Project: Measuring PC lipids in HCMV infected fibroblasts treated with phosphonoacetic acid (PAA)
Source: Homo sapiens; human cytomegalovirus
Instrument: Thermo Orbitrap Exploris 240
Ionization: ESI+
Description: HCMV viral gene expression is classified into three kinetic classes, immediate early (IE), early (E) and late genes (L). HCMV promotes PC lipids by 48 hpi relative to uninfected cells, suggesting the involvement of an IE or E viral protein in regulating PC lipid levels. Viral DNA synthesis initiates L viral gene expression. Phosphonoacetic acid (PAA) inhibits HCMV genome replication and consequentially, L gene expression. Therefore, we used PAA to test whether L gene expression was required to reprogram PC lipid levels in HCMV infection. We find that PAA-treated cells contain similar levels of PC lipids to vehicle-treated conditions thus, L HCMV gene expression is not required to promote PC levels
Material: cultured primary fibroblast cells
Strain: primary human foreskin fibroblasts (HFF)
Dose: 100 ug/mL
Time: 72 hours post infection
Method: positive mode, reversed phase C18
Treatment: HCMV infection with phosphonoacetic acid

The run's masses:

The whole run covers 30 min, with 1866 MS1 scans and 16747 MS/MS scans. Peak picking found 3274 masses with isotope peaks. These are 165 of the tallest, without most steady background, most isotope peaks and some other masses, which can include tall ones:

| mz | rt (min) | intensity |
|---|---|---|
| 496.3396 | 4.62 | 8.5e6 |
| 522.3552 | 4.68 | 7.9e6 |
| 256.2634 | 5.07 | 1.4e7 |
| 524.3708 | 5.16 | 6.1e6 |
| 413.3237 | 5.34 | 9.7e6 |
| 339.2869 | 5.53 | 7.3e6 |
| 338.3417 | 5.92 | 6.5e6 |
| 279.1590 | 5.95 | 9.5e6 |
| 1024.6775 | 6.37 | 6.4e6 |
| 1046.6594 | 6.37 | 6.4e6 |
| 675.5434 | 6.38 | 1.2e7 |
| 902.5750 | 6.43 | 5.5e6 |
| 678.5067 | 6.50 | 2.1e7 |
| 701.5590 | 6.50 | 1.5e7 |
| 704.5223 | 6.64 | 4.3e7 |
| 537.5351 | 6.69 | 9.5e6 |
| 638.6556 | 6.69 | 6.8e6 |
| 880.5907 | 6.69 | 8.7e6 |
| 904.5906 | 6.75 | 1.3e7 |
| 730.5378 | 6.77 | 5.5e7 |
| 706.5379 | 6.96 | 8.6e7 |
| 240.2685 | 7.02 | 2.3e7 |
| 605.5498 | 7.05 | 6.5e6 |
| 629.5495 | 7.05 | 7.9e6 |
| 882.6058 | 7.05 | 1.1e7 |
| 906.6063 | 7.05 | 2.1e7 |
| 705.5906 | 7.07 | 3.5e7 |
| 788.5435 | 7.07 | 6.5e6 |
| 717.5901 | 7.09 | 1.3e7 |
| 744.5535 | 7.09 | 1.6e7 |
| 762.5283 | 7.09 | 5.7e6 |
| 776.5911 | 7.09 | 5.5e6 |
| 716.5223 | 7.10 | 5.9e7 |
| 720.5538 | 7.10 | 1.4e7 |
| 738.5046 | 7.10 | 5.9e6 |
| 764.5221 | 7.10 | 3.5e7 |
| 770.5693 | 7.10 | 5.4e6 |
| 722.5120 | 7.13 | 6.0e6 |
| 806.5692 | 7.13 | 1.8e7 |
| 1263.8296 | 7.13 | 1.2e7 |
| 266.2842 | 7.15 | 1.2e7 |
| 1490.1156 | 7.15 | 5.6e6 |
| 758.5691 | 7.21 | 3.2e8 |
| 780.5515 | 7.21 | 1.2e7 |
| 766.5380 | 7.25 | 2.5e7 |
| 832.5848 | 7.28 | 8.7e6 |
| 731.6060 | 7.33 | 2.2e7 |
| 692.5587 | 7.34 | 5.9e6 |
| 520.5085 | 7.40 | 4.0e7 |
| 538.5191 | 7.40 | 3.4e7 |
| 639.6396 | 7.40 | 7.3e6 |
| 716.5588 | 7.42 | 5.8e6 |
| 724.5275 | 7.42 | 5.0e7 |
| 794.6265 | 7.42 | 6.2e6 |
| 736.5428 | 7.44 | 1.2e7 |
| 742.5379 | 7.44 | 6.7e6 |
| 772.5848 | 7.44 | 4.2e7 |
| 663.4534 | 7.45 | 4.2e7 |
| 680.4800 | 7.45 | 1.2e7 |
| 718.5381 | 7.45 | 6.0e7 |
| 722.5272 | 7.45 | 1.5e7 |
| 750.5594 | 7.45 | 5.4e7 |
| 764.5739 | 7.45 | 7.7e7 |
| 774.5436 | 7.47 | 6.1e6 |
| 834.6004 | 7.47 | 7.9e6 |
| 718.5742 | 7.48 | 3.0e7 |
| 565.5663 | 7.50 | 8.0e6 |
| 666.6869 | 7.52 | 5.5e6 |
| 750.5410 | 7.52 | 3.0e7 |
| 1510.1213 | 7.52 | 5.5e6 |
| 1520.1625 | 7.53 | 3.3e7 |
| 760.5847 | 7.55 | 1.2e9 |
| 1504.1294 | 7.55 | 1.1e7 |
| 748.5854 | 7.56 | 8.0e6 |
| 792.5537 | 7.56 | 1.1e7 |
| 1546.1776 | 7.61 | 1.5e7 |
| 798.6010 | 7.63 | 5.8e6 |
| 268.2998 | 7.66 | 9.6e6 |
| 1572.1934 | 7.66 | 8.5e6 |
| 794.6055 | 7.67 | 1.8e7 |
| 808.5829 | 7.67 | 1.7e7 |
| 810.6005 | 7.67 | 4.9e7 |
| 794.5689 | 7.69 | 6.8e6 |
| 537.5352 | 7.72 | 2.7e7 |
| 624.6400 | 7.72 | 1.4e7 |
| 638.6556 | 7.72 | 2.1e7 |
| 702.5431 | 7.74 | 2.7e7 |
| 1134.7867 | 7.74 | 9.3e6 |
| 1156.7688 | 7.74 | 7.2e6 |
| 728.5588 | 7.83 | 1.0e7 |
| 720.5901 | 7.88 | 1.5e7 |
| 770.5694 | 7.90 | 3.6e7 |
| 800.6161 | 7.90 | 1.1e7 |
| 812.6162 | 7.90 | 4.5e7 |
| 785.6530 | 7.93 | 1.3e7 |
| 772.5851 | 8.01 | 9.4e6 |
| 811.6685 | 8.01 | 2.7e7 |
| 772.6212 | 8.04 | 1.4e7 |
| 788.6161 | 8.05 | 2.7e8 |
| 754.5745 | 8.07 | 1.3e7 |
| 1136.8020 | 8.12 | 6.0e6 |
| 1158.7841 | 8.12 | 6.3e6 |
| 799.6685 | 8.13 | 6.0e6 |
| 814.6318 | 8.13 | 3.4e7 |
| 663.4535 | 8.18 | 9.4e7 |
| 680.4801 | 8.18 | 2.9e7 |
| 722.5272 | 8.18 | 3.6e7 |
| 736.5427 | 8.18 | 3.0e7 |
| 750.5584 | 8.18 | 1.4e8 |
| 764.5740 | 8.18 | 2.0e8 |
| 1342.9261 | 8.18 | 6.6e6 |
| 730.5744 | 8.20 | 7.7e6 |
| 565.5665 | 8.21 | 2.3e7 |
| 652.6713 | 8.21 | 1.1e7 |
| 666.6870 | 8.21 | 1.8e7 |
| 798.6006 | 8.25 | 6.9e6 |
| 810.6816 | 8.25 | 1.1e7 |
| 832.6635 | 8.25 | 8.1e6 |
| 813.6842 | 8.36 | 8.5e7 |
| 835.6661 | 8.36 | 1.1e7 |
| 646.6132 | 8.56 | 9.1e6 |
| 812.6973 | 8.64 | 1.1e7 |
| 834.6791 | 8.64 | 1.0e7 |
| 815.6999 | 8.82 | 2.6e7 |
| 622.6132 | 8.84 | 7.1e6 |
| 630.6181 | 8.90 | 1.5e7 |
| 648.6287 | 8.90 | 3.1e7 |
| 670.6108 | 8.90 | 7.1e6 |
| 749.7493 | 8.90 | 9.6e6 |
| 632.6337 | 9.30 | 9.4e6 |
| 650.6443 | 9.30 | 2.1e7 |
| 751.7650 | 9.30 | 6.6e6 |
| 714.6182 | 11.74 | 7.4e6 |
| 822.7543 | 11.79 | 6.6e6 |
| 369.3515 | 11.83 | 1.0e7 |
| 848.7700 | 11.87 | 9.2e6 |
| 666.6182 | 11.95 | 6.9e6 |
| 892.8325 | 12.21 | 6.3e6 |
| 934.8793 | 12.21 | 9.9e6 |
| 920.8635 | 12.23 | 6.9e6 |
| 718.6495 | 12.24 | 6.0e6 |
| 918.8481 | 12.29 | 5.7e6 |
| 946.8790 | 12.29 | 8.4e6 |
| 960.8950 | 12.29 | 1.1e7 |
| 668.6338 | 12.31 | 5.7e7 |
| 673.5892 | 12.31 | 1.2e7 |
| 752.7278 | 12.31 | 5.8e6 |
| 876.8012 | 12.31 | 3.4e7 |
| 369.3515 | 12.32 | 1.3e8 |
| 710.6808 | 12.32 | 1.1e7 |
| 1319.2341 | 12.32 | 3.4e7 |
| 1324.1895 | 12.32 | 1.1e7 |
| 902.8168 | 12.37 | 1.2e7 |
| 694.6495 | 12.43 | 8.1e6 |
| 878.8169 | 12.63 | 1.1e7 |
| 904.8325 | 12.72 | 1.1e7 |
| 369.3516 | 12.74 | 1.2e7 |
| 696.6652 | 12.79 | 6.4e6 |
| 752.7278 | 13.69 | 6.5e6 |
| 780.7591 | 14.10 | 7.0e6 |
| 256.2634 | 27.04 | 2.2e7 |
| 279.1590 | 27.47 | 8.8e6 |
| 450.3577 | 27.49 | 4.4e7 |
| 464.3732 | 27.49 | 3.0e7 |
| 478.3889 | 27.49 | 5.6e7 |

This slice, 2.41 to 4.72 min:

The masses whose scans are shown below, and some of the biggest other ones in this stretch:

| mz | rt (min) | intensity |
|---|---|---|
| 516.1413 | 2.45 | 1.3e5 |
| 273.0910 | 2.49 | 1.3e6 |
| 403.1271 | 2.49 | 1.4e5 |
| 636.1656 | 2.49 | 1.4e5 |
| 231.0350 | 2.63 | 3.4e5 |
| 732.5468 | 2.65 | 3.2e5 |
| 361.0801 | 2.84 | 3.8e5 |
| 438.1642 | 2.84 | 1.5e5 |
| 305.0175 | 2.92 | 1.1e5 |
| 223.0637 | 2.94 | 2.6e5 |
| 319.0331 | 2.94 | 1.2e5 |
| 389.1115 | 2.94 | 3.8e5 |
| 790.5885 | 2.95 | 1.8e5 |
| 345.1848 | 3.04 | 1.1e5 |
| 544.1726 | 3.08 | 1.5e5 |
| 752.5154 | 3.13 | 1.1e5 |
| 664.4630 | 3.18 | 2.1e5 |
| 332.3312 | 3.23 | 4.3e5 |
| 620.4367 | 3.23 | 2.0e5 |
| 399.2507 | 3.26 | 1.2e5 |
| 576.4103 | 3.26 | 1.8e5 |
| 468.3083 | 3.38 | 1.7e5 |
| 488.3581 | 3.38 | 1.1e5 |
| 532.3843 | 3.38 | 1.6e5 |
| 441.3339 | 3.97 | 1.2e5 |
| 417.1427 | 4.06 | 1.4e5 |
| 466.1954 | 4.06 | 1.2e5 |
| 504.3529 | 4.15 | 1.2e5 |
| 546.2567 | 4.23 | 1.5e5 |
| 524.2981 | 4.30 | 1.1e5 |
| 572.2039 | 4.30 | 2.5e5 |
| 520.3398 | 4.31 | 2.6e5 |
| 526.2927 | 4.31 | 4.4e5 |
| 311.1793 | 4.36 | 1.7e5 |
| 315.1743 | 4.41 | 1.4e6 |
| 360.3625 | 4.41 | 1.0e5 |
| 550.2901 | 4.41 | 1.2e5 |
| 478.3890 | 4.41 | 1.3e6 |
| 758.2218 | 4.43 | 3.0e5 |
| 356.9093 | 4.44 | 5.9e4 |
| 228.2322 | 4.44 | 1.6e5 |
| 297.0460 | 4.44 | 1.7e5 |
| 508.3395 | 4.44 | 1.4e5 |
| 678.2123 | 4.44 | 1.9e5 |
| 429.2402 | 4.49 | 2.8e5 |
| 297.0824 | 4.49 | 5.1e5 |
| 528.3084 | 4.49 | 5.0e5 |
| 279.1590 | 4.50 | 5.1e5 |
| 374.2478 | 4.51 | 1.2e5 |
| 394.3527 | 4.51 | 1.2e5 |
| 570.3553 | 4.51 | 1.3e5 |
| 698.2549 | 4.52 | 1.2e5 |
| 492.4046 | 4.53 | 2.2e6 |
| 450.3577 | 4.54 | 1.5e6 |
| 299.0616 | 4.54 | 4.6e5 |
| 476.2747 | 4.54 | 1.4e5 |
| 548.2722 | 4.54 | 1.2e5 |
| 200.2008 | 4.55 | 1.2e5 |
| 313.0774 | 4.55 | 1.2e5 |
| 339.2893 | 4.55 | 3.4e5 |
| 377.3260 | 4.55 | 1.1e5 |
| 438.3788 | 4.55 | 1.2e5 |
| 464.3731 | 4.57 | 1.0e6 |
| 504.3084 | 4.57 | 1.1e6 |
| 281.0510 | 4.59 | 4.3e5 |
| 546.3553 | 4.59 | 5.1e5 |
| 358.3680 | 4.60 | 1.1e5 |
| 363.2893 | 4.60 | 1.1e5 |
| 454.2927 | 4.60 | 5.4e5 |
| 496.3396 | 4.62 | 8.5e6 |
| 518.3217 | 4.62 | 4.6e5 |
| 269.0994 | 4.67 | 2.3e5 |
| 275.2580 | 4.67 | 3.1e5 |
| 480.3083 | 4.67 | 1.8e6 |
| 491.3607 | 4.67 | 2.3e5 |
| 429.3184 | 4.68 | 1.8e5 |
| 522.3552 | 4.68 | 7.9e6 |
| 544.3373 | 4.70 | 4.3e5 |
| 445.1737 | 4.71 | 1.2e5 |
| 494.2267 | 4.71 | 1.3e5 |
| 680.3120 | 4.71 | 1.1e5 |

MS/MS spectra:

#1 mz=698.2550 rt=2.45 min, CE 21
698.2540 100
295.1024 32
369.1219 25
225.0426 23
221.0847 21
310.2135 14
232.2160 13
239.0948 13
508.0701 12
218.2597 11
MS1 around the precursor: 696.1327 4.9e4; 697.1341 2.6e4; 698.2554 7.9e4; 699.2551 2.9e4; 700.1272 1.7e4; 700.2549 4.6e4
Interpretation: Likely siloxane background ion. This scan alone may not settle the call. (p = 0.93)

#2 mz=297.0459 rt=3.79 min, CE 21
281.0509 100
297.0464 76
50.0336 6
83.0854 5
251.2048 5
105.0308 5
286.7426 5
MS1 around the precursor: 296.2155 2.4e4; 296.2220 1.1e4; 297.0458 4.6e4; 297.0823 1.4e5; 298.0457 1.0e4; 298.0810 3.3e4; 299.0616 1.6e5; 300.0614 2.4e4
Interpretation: Likely siloxane background ion. This scan alone may not settle the call. (p = 0.93) The spectrum may be mixed.

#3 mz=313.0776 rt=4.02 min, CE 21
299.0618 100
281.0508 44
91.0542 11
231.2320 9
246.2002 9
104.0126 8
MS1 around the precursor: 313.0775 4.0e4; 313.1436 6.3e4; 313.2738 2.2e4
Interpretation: Losses from the precursor: CH4O to 281.0508. The spectrum may be mixed.

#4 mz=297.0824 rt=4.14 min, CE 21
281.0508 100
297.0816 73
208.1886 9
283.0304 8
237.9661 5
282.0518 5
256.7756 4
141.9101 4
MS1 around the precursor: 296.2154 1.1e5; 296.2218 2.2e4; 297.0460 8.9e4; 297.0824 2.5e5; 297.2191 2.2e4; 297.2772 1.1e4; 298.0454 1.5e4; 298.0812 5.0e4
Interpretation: Likely siloxane background ion. (p = 0.95)

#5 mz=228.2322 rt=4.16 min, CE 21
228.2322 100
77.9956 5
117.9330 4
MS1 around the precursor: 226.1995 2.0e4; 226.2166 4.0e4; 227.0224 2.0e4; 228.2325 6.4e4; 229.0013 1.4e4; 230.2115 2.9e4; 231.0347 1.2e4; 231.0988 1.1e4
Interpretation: The ion is C14H30NO+. This scan alone may not settle the call.

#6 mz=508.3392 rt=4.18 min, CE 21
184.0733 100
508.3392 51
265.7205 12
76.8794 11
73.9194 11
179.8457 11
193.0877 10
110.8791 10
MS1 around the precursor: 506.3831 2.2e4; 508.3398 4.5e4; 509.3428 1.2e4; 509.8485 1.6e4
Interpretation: Tentatively the lipid LPC 17:1 (C25H50NO7P, [M+H]+). (p = 0.63).
Peak formulas, by exact mass: m/z 508.3392 C25H51NO7P+ precursor | m/z 193.0877 C14H11N+• | m/z 184.0733 C5H15NO4P+

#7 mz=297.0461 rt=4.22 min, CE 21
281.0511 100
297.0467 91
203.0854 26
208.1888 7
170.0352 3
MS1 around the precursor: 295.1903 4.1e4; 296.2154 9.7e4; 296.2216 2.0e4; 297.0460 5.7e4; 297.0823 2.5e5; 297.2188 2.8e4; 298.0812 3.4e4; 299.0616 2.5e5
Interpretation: Likely siloxane background ion. (p = 0.95) The spectrum may be mixed.

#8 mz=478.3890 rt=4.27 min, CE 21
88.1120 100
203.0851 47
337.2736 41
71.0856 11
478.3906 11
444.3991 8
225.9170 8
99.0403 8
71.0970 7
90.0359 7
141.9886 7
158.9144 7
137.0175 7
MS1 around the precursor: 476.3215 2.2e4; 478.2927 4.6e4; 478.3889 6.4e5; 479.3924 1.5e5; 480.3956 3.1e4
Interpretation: Ion formula probably C29H52NO4+. (p = 0.73).
Peak formulas, by exact mass: m/z 478.3906 C29H52NO4+ precursor | m/z 337.2736 C21H37O3+ loss of C8H15NO | m/z 88.1120 C5H14N+ | m/z 71.0856 C5H11+

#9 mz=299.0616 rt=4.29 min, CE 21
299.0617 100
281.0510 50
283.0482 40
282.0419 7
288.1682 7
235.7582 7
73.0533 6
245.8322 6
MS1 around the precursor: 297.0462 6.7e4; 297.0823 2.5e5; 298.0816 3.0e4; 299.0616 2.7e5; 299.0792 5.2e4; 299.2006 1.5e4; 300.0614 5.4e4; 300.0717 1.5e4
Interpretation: Ion formula probably C20H12OP+. Possibly formed in the source.

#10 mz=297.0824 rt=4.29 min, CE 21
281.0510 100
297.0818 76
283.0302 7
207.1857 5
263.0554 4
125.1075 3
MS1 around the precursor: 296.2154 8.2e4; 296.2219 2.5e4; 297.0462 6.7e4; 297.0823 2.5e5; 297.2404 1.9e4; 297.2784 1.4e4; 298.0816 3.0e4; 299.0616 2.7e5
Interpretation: Likely siloxane background ion. This scan alone may not settle the call. (p = 0.93)

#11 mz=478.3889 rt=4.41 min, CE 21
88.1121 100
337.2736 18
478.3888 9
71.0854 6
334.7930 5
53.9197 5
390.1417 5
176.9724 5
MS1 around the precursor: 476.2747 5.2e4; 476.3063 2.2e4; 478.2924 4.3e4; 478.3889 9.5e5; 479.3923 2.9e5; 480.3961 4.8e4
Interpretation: Ion formula probably C29H52NO4+. (p = 0.73).
Peak formulas, by exact mass: m/z 478.3888 C29H52NO4+ precursor | m/z 337.2736 C21H37O3+ loss of C8H15NO | m/z 88.1121 C5H14N+ | m/z 71.0854 C5H11+

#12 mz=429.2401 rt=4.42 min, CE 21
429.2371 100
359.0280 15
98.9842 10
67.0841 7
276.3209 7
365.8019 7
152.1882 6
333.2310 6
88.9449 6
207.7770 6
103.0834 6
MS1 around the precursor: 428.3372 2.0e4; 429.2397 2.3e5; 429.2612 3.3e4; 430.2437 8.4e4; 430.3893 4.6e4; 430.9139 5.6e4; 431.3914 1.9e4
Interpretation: Likely siloxane background ion. This scan alone may not settle the call. (p = 0.93)

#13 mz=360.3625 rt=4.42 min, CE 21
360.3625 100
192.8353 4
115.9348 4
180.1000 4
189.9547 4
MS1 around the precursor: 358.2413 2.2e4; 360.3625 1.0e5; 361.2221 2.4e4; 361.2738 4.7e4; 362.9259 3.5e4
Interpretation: Ion formula probably C25H46N+.

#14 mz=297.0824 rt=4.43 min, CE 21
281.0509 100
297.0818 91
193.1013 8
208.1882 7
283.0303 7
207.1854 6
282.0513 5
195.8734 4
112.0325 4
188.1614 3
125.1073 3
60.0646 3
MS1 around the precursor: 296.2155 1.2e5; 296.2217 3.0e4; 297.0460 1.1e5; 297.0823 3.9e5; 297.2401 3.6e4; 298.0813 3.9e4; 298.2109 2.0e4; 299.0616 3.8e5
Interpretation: Likely siloxane background ion. (p = 0.95)

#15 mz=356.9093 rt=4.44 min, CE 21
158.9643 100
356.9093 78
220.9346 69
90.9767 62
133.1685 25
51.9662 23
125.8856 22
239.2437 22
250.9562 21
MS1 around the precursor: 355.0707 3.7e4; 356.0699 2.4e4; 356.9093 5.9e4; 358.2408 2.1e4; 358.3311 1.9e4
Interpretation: Likely inorganic or metal-containing ion. (p = 0.80)

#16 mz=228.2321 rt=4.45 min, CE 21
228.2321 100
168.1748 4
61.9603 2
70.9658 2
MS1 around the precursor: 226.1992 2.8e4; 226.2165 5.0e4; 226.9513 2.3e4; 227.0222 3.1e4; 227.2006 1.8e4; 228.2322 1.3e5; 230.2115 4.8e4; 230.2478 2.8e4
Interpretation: Ion formula probably C14H30NO+.

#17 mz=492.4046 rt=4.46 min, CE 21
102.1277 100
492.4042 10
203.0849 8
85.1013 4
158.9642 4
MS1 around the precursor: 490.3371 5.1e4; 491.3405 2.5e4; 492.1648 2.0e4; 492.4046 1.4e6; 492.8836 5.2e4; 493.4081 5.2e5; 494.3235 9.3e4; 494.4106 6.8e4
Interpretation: Tentatively CCCCCCNC(=O)CCC(C)C1CCC2C3C(O)CC4CC(O)CCC4(C)C3CC(O)C12C or a related isomer (C30H53NO4, [M+H]+). (p = 0.62).
Peak formulas, by exact mass: m/z 492.4042 C30H54NO4+ precursor | m/z 102.1277 C6H16N+ | m/z 85.1013 C6H13+
Chance of each structure for C30H53NO4 [M+H]+: CCCCCCNC(=O)CCC(C)C1CCC2C3C(O)CC4CC(O)CCC4(C)C3CC(O)C12C, p=0.24 | CCCCCCNC(=O)CCC(C)C1CCC2C3C(O)C(O)C4CC(O)CCC4(C)C3CCC12C (in silico), p=0.04 | other, p=0.72

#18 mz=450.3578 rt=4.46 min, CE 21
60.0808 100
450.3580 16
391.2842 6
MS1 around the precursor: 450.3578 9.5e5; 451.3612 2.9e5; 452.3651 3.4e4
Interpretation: Ion formula probably C27H48NO4+. (p = 0.89).
Peak formulas, by exact mass: m/z 450.3580 C27H48NO4+ precursor | m/z 391.2842 C24H39O4+ loss of C3H9N | m/z 60.0808 C3H10N+

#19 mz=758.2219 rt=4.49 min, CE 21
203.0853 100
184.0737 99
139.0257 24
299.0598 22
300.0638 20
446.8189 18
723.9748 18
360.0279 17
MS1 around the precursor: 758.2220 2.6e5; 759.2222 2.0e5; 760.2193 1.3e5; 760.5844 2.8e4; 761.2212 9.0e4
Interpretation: Likely siloxane background ion. This scan alone may not settle the call. (p = 0.93)

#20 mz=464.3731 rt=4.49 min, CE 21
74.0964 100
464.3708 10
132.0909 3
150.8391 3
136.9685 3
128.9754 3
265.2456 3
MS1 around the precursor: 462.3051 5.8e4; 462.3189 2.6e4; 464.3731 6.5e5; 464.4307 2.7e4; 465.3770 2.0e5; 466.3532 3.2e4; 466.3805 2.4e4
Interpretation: Ion formula probably C28H50NO4+. This scan alone may not settle the call. (p = 0.85).
Peak formulas, by exact mass: m/z 464.3708 C28H50NO4+ precursor | m/z 74.0964 C4H12N+

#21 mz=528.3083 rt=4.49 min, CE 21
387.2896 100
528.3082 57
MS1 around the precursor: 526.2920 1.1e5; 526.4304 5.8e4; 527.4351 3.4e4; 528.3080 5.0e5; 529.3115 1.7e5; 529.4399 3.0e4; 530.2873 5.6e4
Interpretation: Fragments are those of a lysophosphatidylethanolamine. Mass fits LPE 22:5, C27H46NO7P, as [M+H]+.
Peak formulas, by exact mass: m/z 528.3082 C27H47NO7P+ precursor | m/z 387.2896 C25H39O3+ loss of C2H8NO4P

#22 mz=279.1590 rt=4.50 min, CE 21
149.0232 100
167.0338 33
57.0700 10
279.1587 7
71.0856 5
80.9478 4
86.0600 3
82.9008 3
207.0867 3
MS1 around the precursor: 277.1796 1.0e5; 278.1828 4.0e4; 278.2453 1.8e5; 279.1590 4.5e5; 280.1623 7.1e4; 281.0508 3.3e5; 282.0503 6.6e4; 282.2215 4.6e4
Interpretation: [M+H]+ of C16H22O4; best candidate, uncertain: MEHP, CCCCC(CC)COC(=O)c1ccccc1C(=O)O. (p = 0.67). Class: Benzene and substituted derivatives.
Peak formulas, by exact mass: m/z 279.1587 C16H23O4+ precursor | m/z 167.0338 C8H7O4+ loss of C8H16 | m/z 149.0232 C8H5O3+ loss of C8H18O | m/z 71.0856 C5H11+ | m/z 57.0700 C4H9+
Chance of each structure for C16H22O4 [M+H]+: MEHP, CCCCC(CC)COC(=O)c1ccccc1C(=O)O, p=0.67 | Octyl hydrogen phthalate, CCCCCCCCOC(=O)c1ccccc1C(=O)O, p=0.04 | other, p=0.29

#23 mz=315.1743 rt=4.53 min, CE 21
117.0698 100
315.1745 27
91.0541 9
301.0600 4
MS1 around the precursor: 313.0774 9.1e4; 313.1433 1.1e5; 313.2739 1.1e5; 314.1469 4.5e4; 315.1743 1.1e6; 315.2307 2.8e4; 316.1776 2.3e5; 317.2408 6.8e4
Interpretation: Ion formula probably C23H23O+. (p = 0.78).
Peak formulas, by exact mass: m/z 315.1745 C23H23O+ precursor | m/z 117.0698 C9H9+ loss of C14H14O | m/z 91.0541 C7H7+

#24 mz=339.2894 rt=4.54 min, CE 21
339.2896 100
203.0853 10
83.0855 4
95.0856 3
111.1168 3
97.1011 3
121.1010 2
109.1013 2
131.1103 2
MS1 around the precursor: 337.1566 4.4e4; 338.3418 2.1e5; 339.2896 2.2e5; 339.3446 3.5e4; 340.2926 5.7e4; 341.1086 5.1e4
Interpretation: The ion is C21H39O3+. (p = 0.98).
Peak formulas, by exact mass: m/z 339.2896 C21H39O3+ precursor | m/z 121.1010 C9H13+ | m/z 111.1168 C8H15+ | m/z 109.1013 C8H13+ | m/z 97.1011 C7H13+ | m/z 95.0856 C7H11+ | m/z 83.0855 C6H11+

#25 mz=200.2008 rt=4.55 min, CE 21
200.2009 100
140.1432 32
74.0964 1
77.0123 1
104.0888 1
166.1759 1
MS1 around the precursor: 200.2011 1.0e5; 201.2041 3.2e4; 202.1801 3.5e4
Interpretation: Unknown.

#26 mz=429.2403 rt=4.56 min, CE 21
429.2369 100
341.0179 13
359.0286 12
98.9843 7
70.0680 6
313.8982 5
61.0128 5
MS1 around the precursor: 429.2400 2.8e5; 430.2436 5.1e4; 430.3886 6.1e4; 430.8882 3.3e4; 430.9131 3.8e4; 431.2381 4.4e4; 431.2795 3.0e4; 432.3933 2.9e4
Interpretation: Likely siloxane background ion. This scan alone may not settle the call. (p = 0.93)

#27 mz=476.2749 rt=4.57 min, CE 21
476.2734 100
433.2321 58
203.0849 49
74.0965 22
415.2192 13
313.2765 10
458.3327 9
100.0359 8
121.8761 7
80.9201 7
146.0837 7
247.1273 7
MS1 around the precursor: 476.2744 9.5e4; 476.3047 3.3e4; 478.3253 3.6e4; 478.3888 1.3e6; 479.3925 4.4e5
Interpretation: Ion formula probably C21H44NNaO7P+. This scan alone may not settle the call.

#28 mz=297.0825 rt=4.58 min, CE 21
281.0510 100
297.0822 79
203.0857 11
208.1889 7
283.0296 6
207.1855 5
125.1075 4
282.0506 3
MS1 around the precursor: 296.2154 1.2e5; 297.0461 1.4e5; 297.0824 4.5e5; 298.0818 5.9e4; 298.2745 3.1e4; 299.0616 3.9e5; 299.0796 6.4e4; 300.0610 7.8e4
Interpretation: Likely siloxane background ion. (p = 0.95)

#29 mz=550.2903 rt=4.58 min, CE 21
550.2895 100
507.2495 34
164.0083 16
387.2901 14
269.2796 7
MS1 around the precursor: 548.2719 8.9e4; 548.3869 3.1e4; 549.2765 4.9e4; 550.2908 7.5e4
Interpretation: Elutes with scan 21, and the two masses fit one molecule, C27H46NO7P, as [M+H]+ there and [M+Na]+ here. So this ion is probably C27H46NNaO7P+.
Peak formulas, by exact mass: m/z 550.2895 C27H46NNaO7P+ precursor | m/z 507.2495 C25H41NaO7P+ loss of C2H5N | m/z 387.2901 C25H39O3+ loss of C2H7NNaO4P | m/z 164.0083 C2H8NNaO4P+

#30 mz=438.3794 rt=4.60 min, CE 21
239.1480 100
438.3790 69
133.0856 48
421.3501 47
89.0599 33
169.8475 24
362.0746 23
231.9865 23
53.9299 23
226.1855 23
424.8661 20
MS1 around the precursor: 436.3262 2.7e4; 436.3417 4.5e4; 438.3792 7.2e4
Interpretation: Ion formula probably C23H52NO6+. This scan alone may not settle the call.

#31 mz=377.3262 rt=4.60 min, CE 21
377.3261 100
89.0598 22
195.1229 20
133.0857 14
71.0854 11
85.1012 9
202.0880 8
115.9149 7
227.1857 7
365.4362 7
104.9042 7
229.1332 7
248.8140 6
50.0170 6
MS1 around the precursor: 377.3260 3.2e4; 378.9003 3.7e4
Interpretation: C21H45O5+; most likely C21H44O5 as [M+H]+. No structure assigned. (p = 0.80). Class: Organooxygen compounds.
Peak formulas, by exact mass: m/z 377.3261 C21H45O5+ precursor | m/z 195.1229 C8H19O5+ loss of C13H26 | m/z 85.1012 C6H13+ | m/z 71.0854 C5H11+
Chance of each structure for C21H44O5 [M+H]+: 2-[2-[2-(2-tridecoxyethoxy)ethoxy]ethoxy]ethanol, CCCCCCCCCCCCCOCCOCCOCCOCCO, p=0.44 | 2-[2-[2-[2-(11-methyldodecoxy)ethoxy]ethoxy]ethoxy]ethanol, CC(C)CCCCCCCCCCOCCOCCOCCOCCO, p=0.05 | 1-[2-[2-[2-(2-pentoxyethoxy)ethoxy]ethoxy]ethoxy]octane, CCCCCCCCOCCOCCOCCOCCOCCCCC, p=0.04 | other, p=0.47

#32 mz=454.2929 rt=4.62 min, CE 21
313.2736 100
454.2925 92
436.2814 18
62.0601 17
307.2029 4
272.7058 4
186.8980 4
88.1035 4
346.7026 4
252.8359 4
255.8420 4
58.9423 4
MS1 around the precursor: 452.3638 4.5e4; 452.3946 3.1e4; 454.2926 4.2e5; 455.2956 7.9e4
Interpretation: [M+H]+ of LPE 16:0, C21H44NO7P (rule-based lipid annotation). The spectrum gives chain length, not branching or attachment site.
Peak formulas, by exact mass: m/z 454.2925 C21H45NO7P+ precursor | m/z 436.2814 C21H43NO6P+ loss of H2O | m/z 313.2736 C19H37O3+ loss of C2H8NO4P | m/z 307.2029 C15H32O4P+ loss of C6H13NO3 | m/z 62.0601 C2H8NO+

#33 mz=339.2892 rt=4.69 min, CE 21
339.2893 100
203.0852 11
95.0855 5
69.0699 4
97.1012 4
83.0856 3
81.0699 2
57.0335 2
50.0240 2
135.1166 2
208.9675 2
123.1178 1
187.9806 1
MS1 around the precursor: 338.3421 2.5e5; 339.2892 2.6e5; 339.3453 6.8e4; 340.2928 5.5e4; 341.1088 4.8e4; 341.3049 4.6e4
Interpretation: The ion is C21H39O3+. (p = 0.95).
Peak formulas, by exact mass: m/z 339.2893 C21H39O3+ precursor | m/z 135.1166 C10H15+ | m/z 123.1178 C9H15+ | m/z 97.1012 C7H13+ | m/z 95.0855 C7H11+ | m/z 83.0856 C6H11+ | m/z 81.0699 C6H9+ | m/z 69.0699 C5H9+ | m/z 57.0335 C3H5O+
Chance of each structure for C21H38O3 [M+H]+: Glycidyl oleate, CCCCCCCCC=CCCCCCCCC(=O)OCC1CO1, p=0.22 | other, p=0.78

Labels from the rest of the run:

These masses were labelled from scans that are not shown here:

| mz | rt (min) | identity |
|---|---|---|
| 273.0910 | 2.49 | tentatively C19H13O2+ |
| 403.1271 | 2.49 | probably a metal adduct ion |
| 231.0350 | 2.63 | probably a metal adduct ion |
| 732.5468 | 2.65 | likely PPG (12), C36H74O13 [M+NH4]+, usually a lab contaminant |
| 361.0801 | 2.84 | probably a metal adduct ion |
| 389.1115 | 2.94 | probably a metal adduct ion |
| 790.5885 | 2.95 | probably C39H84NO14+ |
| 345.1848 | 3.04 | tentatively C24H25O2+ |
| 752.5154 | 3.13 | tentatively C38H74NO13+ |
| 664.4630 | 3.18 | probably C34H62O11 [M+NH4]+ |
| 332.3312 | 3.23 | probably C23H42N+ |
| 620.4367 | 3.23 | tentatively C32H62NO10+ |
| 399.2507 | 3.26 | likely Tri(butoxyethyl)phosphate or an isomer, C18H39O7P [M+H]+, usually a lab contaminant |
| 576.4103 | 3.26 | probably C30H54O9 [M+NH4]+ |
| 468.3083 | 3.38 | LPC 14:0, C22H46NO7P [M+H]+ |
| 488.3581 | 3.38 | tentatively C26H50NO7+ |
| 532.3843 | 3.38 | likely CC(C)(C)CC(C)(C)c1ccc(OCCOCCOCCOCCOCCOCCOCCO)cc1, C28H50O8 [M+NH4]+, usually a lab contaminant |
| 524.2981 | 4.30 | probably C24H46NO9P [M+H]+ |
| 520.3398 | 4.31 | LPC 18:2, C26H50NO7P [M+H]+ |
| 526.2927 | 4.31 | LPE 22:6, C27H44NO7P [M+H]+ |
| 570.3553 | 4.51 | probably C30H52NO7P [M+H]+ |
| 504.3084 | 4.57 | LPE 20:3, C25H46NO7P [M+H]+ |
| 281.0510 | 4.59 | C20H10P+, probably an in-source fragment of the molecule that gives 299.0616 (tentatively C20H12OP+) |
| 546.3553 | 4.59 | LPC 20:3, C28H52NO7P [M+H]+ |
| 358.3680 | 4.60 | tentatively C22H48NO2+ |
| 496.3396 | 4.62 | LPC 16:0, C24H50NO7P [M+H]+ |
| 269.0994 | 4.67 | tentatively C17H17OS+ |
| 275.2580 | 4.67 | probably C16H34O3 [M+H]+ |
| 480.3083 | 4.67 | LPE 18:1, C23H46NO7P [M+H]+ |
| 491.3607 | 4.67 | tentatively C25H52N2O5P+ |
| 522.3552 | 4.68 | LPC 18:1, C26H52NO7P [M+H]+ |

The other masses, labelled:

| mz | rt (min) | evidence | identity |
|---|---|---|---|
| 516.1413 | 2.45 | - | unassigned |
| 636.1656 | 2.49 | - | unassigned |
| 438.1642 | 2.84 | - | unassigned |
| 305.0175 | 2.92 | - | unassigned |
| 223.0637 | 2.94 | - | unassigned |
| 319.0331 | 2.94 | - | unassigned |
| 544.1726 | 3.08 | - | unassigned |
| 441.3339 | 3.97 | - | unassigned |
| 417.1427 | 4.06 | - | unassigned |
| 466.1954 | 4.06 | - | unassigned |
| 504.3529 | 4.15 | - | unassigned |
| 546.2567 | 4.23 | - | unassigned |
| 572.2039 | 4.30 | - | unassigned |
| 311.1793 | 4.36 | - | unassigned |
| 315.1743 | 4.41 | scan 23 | tentatively C23H23O+ |
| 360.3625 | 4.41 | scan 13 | tentatively C25H46N+ |
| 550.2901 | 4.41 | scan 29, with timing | probably [M+Na]+ of the molecule that gives 528.3084 (LPE 22:5) |
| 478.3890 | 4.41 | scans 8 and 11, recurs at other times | tentatively C29H52NO4+ (perhaps background, or a peak's tail) |
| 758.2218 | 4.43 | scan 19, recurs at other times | probably a siloxane background ion (perhaps background, or a peak's tail) |
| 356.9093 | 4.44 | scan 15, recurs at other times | probably an inorganic or metal-containing ion (perhaps background, or a peak's tail) |
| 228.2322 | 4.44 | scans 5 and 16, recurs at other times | probably C14H30NO+ (perhaps background, or a peak's tail) |
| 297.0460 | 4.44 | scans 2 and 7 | probably a siloxane background ion |
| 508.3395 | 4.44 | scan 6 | tentatively LPC 17:1, C25H50NO7P [M+H]+, often an added standard |
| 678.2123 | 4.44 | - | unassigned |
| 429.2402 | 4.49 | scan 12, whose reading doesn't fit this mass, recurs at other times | unassigned (perhaps background, or a peak's tail) |
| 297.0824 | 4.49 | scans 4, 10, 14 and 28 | probably a siloxane background ion |
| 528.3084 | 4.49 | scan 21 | LPE 22:5, C27H46NO7P [M+H]+ |
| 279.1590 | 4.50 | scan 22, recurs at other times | tentatively MEHP, C16H22O4 [M+H]+, usually a lab contaminant (perhaps background, or a peak's tail) |
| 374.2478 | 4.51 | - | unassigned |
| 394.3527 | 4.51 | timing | probably [M+NH4]+ of the molecule that gives 377.3260 (C21H44O5) |
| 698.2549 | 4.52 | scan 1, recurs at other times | probably a siloxane background ion (perhaps background, or a peak's tail) |
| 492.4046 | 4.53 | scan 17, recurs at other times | tentatively CCCCCCNC(=O)CCC(C)C1CCC2C3C(O)CC4CC(O)CCC4(C)C3CC(O)C12C or an isomer, C30H53NO4 [M+H]+ (perhaps background, or a peak's tail) |
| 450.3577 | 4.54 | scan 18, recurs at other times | tentatively C27H48NO4+ (perhaps background, or a peak's tail) |
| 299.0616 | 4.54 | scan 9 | tentatively C20H12OP+ |
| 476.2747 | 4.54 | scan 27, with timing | probably [M+Na]+ of the molecule that gives 454.2927 (LPE 16:0) |
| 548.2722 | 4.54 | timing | probably [M+2Na-H]+ of the molecule that gives 504.3084 (LPE 20:3) |
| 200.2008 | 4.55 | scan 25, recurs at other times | unassigned (perhaps background, or a peak's tail) |
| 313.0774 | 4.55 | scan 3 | unassigned |
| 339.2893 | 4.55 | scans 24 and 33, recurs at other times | C21H39O3+ (perhaps background, or a peak's tail) |
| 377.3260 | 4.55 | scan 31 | probably C21H44O5 [M+H]+ |
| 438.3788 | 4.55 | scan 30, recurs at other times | tentatively C23H52NO6+ (perhaps background, or a peak's tail) |
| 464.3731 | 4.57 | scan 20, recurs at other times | tentatively C28H50NO4+ (perhaps background, or a peak's tail) |
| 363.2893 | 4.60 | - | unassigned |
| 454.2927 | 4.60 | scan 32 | LPE 16:0, C21H44NO7P [M+H]+ |
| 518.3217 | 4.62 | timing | probably [M+Na]+ of the molecule that gives 496.3396 (LPC 16:0) |
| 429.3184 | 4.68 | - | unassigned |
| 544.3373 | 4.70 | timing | probably [M+Na]+ of the molecule that gives 522.3552 (LPC 18:1) |
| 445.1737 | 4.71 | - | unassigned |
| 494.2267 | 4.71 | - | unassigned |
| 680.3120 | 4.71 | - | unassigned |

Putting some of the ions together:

- At 4.49 min, 2 masses probably come from one molecule, LPE 22:5 (C27H46NO7P): 528.3084 [M+H]+ and 550.2901 [M+Na]+.
- At 4.55 min, 2 masses probably come from one molecule, C21H44O5: 377.3260 [M+H]+ and 394.3527 [M+NH4]+.
- At 4.57 min, 2 masses probably come from one molecule, LPE 20:3 (C25H46NO7P): 504.3084 [M+H]+ and 548.2722 [M+2Na-H]+.
- At 4.60 min, 2 masses probably come from one molecule, LPE 16:0 (C21H44NO7P): 454.2927 [M+H]+ and 476.2747 [M+Na]+.
- At 4.62 min, 2 masses probably come from one molecule, LPC 16:0 (C24H50NO7P): 496.3396 [M+H]+ and 518.3217 [M+Na]+.
- At 4.68 min, 2 masses probably come from one molecule, LPC 18:1 (C26H52NO7P): 522.3552 [M+H]+ and 544.3373 [M+Na]+.